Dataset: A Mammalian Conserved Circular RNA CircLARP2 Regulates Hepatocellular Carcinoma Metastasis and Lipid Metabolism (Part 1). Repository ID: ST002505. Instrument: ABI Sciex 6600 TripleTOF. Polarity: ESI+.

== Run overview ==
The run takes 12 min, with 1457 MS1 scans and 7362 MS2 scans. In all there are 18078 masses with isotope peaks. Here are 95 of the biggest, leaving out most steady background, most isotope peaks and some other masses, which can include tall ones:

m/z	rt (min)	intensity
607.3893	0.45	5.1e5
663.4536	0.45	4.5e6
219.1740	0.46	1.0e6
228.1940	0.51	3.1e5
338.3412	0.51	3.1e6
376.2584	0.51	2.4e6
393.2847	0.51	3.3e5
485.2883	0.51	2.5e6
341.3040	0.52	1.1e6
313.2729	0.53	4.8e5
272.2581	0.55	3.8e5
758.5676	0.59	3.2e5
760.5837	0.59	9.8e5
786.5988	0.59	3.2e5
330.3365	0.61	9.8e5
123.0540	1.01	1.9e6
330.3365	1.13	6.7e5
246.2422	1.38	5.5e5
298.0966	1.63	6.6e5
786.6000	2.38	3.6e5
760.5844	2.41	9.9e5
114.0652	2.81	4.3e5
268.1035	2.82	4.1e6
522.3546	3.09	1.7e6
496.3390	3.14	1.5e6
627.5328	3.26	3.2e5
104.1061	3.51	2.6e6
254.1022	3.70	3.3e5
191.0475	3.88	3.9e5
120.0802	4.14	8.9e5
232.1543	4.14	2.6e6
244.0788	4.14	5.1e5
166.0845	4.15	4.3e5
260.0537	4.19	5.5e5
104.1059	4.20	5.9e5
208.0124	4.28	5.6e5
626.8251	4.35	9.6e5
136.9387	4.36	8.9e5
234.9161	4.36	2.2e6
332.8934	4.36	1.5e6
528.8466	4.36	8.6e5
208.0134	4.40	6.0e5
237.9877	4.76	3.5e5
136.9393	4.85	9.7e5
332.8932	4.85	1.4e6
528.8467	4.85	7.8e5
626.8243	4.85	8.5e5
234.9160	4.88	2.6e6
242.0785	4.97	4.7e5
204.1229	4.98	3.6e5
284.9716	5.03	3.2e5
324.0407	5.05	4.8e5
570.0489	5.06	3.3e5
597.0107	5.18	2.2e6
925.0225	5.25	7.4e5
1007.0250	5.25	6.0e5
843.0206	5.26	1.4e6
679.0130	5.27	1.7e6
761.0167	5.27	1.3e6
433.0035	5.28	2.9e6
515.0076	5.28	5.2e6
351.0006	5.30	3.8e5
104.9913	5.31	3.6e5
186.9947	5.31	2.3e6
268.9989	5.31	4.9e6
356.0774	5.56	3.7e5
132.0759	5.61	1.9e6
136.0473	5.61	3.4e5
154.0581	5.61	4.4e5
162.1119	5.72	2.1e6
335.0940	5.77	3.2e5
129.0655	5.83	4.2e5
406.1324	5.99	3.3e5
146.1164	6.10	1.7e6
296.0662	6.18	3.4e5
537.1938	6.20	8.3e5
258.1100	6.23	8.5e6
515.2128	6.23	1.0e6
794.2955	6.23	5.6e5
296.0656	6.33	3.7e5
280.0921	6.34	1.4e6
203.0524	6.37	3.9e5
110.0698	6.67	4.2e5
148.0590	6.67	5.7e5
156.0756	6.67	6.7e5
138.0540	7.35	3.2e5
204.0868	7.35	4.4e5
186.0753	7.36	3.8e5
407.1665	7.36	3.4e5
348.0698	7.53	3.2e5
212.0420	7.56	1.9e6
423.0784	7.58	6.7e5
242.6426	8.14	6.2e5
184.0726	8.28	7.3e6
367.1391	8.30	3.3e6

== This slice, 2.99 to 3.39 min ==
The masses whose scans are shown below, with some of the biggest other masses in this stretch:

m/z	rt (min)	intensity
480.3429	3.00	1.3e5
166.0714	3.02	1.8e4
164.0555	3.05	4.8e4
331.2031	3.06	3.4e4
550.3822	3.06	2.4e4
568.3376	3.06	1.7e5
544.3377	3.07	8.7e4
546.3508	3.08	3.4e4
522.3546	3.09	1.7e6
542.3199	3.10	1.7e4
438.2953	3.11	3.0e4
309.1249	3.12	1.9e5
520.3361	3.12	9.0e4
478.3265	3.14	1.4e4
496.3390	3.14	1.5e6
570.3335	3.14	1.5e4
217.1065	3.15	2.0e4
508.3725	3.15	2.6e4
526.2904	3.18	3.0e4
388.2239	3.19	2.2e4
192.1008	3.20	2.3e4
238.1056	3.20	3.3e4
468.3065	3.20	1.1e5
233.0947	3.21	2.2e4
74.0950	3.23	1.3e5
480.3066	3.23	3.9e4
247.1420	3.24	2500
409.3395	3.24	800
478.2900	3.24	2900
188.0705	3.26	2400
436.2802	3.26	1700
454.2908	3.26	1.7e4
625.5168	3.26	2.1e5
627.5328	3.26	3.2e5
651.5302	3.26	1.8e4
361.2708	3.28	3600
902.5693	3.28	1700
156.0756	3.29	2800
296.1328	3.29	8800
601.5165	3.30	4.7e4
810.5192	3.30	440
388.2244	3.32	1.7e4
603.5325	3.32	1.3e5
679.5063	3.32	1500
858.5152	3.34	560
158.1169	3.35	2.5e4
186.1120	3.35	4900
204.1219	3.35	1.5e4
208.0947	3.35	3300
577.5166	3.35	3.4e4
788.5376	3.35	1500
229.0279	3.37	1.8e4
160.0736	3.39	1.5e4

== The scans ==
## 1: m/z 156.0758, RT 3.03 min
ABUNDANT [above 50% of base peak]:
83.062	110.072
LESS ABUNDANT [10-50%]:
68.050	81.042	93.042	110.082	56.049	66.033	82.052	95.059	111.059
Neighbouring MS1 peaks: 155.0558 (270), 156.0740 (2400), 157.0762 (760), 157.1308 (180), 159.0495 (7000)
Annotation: Putatively histidine (C6H9N3O2, [M+H]+): NC(Cc1cnc[nH]1)C(=O)O.
Peak assignments:
- 110.072 C5H8N3+ histidine immonium
- 95.059 C5H7N2+ (CH3NO2 lost)
- 83.062 C4H7N2+ (piece *Cc1cnc[nH]1)
- 68.050 C4H6N+ (C2H4N2O2 lost)
- 66.033 C4H4N+ (C2H6N2O2 lost)
- 56.049 C3H6N+ (C3H4N2O2 lost)

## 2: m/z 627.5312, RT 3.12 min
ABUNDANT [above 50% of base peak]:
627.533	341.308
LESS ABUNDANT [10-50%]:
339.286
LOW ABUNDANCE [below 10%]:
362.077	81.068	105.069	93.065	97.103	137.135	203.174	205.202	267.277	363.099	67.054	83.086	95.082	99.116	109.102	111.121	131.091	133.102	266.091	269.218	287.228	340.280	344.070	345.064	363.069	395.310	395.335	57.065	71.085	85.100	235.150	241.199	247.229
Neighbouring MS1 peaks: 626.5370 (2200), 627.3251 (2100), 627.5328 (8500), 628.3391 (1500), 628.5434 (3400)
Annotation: Tentative composition C41H71O4+.
Peak assignments:
- 627.533 C41H71O4+ (precursor)
- 341.308 C21H41O3+
- 339.286 C21H39O3+
- 133.102 C10H13+
- 109.102 C8H13+
- 105.069 C8H9+
- 99.116 C7H15+
- 83.086 C6H11+
- 81.068 C6H9+
- 67.054 C5H7+

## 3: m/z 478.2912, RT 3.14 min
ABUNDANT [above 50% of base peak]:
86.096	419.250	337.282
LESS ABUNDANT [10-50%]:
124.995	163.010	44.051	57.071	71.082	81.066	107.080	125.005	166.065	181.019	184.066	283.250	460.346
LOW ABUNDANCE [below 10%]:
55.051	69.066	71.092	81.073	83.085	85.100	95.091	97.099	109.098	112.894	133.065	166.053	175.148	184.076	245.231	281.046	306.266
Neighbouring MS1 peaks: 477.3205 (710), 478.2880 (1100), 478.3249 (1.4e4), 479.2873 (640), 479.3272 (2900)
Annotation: Tentative composition C23H45NO7P+. The spectrum may be mixed.

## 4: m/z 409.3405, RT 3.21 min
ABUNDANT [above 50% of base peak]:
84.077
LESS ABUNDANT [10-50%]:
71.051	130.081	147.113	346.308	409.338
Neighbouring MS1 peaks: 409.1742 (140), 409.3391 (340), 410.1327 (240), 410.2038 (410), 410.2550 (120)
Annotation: Likely formula C24H44N2O3 ([M+H]+, ion C24H45N2O3+). The spectrum may be mixed.

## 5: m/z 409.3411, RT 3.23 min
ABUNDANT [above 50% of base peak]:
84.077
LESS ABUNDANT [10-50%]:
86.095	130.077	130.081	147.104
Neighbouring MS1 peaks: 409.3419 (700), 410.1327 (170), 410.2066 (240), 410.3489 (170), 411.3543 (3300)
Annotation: Tentatively the lipid FA 18:2 amide of lysine (C24H44N2O3, [M+H]+).

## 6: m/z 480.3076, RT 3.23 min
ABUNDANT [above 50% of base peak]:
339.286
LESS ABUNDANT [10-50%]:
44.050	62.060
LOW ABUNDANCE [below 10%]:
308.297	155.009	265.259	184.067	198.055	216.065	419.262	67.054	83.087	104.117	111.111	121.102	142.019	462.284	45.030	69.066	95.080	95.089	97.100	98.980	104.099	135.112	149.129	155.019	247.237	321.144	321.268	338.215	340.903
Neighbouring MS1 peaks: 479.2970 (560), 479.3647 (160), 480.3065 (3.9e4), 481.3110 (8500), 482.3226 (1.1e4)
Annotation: Level 3: LPE 18:1 | C23H46NO7P | [M+H]+.
Peak assignments:
- 308.297 C20H38NO+ (C3H9O6P lost)
- 62.060 C2H8NO+
- 44.050 C2H6N+

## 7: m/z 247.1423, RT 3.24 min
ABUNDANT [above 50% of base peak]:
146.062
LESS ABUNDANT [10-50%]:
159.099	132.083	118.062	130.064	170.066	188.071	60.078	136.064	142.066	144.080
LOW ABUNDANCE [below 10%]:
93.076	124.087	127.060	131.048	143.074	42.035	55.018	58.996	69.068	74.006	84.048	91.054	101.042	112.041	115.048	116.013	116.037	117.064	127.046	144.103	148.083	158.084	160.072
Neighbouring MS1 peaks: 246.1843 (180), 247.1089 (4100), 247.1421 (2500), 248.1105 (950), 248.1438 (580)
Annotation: The ion is C14H19N2O2+. This scan alone may not settle the call. The spectrum may be mixed.
Peak assignments:
- 188.071 C11H10NO2+ (C3H9N lost)
- 146.062 C9H8NO+ (C5H11NO lost)
- 144.103 C7H14NO2+ (C7H5N lost)
- 144.080 C10H10N+ (C4H9NO2 lost)
- 142.066 C10H8N+ (C4H11NO2 lost)
- 131.048 C9H7O+ (C5H12N2O lost)
- 130.064 C9H8N+ (C5H11NO2 lost)
- 117.064 C4H9N2O2+ (C10H10 lost)
- 91.054 C7H7+ (C7H12N2O2 lost)
- 69.068 C5H9+ (C9H10N2O2 lost)
- 55.018 C3H3O+ (C11H16N2O lost)
- 42.035 C2H4N+

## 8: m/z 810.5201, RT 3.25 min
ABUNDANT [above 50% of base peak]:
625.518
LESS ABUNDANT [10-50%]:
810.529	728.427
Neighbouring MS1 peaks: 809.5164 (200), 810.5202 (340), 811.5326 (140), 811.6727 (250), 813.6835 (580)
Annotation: Likely the lipid PS 36:2 (C42H78NO10P, [M+Na]+). This ion alone may not settle the call.

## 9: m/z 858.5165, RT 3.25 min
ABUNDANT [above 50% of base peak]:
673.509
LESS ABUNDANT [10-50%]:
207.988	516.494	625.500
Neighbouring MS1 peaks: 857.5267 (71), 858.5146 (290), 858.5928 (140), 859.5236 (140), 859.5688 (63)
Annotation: Likely the lipid PS 40:6 (C46H78NO10P, [M+Na]+). This ion alone may not settle the call. The spectrum may be mixed.

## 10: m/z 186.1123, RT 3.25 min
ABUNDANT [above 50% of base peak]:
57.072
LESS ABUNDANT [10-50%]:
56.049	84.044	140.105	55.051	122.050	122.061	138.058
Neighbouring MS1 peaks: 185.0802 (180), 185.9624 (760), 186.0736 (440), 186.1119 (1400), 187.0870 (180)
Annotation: Tentative composition C9H16NO3+. The spectrum may be mixed.

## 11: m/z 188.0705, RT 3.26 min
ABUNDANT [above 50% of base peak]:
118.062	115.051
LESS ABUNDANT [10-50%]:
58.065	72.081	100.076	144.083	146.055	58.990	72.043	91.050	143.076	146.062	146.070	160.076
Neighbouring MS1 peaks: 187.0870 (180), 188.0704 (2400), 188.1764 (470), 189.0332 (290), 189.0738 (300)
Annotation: The ion is C11H10NO2+. This scan alone may not settle the call. Much of the strong signal is not assigned to this ion.

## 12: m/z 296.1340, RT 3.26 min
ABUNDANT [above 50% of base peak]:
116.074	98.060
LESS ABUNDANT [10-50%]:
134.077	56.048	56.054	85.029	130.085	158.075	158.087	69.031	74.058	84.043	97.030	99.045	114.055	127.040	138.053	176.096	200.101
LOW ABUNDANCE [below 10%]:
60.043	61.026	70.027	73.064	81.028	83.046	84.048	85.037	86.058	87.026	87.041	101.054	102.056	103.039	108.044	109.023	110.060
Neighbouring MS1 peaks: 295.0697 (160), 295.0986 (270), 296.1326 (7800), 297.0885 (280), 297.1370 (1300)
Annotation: Tentative composition C12H18N5O4+. The call may need more than this one scan.
Ranked candidates for C12H17N5O4 [M+H]+:
- N6,N6-Dimethyladenosine, CN(C)c1ncnc2c1ncn2C1OC(CO)C(O)C1O 0.27
- other 0.73
Peak assignments:
- 200.101 C8H14N3O3+ (C4H4N2O lost)
- 127.040 C6H7O3+ (C6H11N5O lost)
- 114.055 C5H8NO2+ (C7H10N4O2 lost)
- 110.060 C6H8NO+ (C6H10N4O3 lost)
- 108.044 C6H6NO+ (C6H12N4O3 lost)
- 103.039 C4H7O3+ (C8H11N5O lost)
- 102.056 C4H8NO2+ (C8H10N4O2 lost)
- 99.045 C5H7O2+ (C7H11N5O2 lost)
- 98.060 C5H8NO+ (C7H10N4O3 lost)
- 97.030 C5H5O2+ (C7H13N5O2 lost)
- 85.029 C4H5O2+
- 73.064 C4H9O+

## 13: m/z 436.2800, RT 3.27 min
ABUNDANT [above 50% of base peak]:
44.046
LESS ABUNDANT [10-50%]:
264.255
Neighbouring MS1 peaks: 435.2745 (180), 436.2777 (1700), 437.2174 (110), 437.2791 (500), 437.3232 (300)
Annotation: The ion is C21H43NO6P+. This ion alone may not settle the call.

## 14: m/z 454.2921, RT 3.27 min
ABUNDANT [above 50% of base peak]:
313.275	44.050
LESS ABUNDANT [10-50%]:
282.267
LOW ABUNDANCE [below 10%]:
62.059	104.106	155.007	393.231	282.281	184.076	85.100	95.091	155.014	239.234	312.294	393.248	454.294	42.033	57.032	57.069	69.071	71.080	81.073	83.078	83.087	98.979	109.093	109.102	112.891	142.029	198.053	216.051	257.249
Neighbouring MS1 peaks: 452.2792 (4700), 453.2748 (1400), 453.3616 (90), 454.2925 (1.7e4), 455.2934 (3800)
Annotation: [M+H]+ of LPE 16:0, C21H44NO7P (rule-based lipid annotation).
Peak assignments:
- 454.294 C21H45NO7P+ (precursor)
- 313.275 C19H37O3+ (C2H8NO4P lost)
- 282.281 C18H36NO+ (C3H9O6P lost)
- 62.059 C2H8NO+
- 44.050 C2H6N+

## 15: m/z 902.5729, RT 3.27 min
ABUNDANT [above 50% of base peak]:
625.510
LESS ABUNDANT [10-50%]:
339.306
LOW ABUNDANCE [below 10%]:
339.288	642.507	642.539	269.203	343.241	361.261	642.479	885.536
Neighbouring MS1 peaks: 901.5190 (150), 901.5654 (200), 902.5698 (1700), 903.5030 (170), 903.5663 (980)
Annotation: Likely formula C47H81O13P ([M+NH4]+, ion C47H85NO13P+). Class: Glycerophospholipids.
Peak assignments:
- 339.306 C25H39+
- 339.288 C21H39O3+

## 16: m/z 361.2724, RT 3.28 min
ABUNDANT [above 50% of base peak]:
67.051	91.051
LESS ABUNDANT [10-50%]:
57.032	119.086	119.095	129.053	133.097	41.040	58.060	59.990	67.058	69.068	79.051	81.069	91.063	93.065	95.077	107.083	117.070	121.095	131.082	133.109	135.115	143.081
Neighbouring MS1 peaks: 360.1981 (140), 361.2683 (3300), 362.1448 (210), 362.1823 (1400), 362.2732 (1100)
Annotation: The ion is C21H38NaO3+. This ion alone may not settle the call.
Peak assignments:
- 129.053 C4H10NaO3+
- 119.086 C9H11+
- 117.070 C9H9+
- 81.069 C6H9+
- 69.068 C5H9+
- 57.032 C3H5O+
- 41.040 C3H5+

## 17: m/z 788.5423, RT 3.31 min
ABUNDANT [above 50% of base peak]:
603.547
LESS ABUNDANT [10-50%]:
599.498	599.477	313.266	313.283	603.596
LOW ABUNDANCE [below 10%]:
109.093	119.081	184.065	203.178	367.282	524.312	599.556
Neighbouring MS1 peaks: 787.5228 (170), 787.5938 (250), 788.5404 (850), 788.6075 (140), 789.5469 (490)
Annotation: Appears at about the same time as scan 8, and together they fit one molecule, C42H78NO10P, as [M+Na]+ there and [M+H]+ here. From this scan alone: PG 36:4, C42H75O10P, [M+NH4]+; phosphatidylglycerol (or its isomer BMP) by its class-specific fragments.
Peak assignments:
- 603.547 C36H76O4P+ (C6H3NO6 lost)
- 599.477 C35H68O5P+ (C7H11NO5 lost)
- 367.282 C22H39O4+
- 203.178 C15H23+

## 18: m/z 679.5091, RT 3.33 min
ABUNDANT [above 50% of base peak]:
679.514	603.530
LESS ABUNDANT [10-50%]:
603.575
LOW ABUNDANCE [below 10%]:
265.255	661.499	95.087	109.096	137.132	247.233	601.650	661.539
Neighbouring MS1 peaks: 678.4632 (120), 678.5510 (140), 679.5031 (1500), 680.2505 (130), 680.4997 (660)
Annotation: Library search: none. No formula scored well. Precursor loses H2O to 661.499. Low-mass fragments fit 95.087 C7H11+.

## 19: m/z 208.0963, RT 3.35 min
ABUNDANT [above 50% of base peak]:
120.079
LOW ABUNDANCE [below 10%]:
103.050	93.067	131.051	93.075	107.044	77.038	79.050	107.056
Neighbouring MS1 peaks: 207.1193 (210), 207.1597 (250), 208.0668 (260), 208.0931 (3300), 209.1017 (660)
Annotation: Neutral formula C11H13NO3 ([M+H]+); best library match N-acetylphenylalanine, SMILES N(C(C)=O)C(Cc1ccccc1)C(=O)O.
Peak assignments:
- 77.038 C6H5+ phenyl

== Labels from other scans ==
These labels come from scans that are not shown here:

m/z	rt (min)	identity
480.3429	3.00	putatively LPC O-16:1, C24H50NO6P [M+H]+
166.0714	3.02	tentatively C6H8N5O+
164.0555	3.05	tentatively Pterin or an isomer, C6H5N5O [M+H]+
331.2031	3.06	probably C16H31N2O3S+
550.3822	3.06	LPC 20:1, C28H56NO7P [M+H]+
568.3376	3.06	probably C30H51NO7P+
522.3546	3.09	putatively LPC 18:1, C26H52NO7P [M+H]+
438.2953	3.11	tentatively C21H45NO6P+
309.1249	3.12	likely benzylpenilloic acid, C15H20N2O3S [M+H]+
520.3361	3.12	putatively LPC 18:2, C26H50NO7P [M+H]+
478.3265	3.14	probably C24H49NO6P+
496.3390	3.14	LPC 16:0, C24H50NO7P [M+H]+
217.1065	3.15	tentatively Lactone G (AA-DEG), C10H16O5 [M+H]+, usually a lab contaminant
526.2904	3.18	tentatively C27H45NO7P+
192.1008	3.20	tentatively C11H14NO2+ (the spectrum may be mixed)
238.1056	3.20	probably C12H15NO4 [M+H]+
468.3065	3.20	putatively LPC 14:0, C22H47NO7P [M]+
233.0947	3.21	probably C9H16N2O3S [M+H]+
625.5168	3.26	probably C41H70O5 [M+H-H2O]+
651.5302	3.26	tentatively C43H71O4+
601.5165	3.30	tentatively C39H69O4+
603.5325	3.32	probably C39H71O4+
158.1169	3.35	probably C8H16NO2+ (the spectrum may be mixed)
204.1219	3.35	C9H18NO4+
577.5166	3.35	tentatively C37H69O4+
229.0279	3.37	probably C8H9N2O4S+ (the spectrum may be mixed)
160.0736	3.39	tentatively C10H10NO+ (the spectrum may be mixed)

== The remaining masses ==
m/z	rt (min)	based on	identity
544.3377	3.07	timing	probably [M+Na]+ of the molecule that gives 522.3546 (putatively LPC 18:1)
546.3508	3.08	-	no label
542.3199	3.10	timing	probably [M+Na]+ of the molecule that gives 520.3361 (putatively LPC 18:2)
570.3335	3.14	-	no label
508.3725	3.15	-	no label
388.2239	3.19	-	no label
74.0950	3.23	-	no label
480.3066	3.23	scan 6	LPE 18:1, C23H46NO7P [M+H]+
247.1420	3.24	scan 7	probably C14H19N2O2+ (the spectrum may be mixed)
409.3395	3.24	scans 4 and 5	tentatively FA 18:2 amide of lysine, C24H44N2O3 [M+H]+
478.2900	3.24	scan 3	tentatively C23H45NO7P+ (the spectrum may be mixed)
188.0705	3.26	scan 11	probably C11H10NO2+ (the spectrum may be mixed)
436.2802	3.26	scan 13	probably C21H43NO6P+
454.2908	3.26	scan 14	LPE 16:0, C21H44NO7P [M+H]+
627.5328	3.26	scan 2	tentatively C41H71O4+
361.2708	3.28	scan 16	probably C21H38NaO3+
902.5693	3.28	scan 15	probably C47H81O13P [M+NH4]+
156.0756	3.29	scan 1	putatively histidine, C6H9N3O2 [M+H]+
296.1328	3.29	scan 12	tentatively C12H18N5O4+
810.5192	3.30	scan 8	likely PS 36:2, C42H78NO10P [M+Na]+
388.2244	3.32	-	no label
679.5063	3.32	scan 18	no label
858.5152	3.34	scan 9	likely PS 40:6, C46H78NO10P [M+Na]+ (the spectrum may be mixed)
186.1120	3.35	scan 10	tentatively C9H16NO3+ (the spectrum may be mixed)
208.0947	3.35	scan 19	putatively N-acetylphenylalanine, C11H13NO3 [M+H]+
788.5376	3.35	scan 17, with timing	PG 36:4 or its isomer BMP, C42H75O10P [M+NH4]+, though it may just be [M+H]+ of the molecule that gives 810.5192 (likely PS 36:2)

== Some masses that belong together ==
- At 3.09 min, 2 masses probably come from one molecule, putatively LPC 18:1 (C26H52NO7P): 522.3546 [M+H]+ and 544.3377 [M+Na]+.
- At 3.12 min, 2 masses probably come from one molecule, putatively LPC 18:2 (C26H50NO7P): 520.3361 [M+H]+ and 542.3199 [M+Na]+.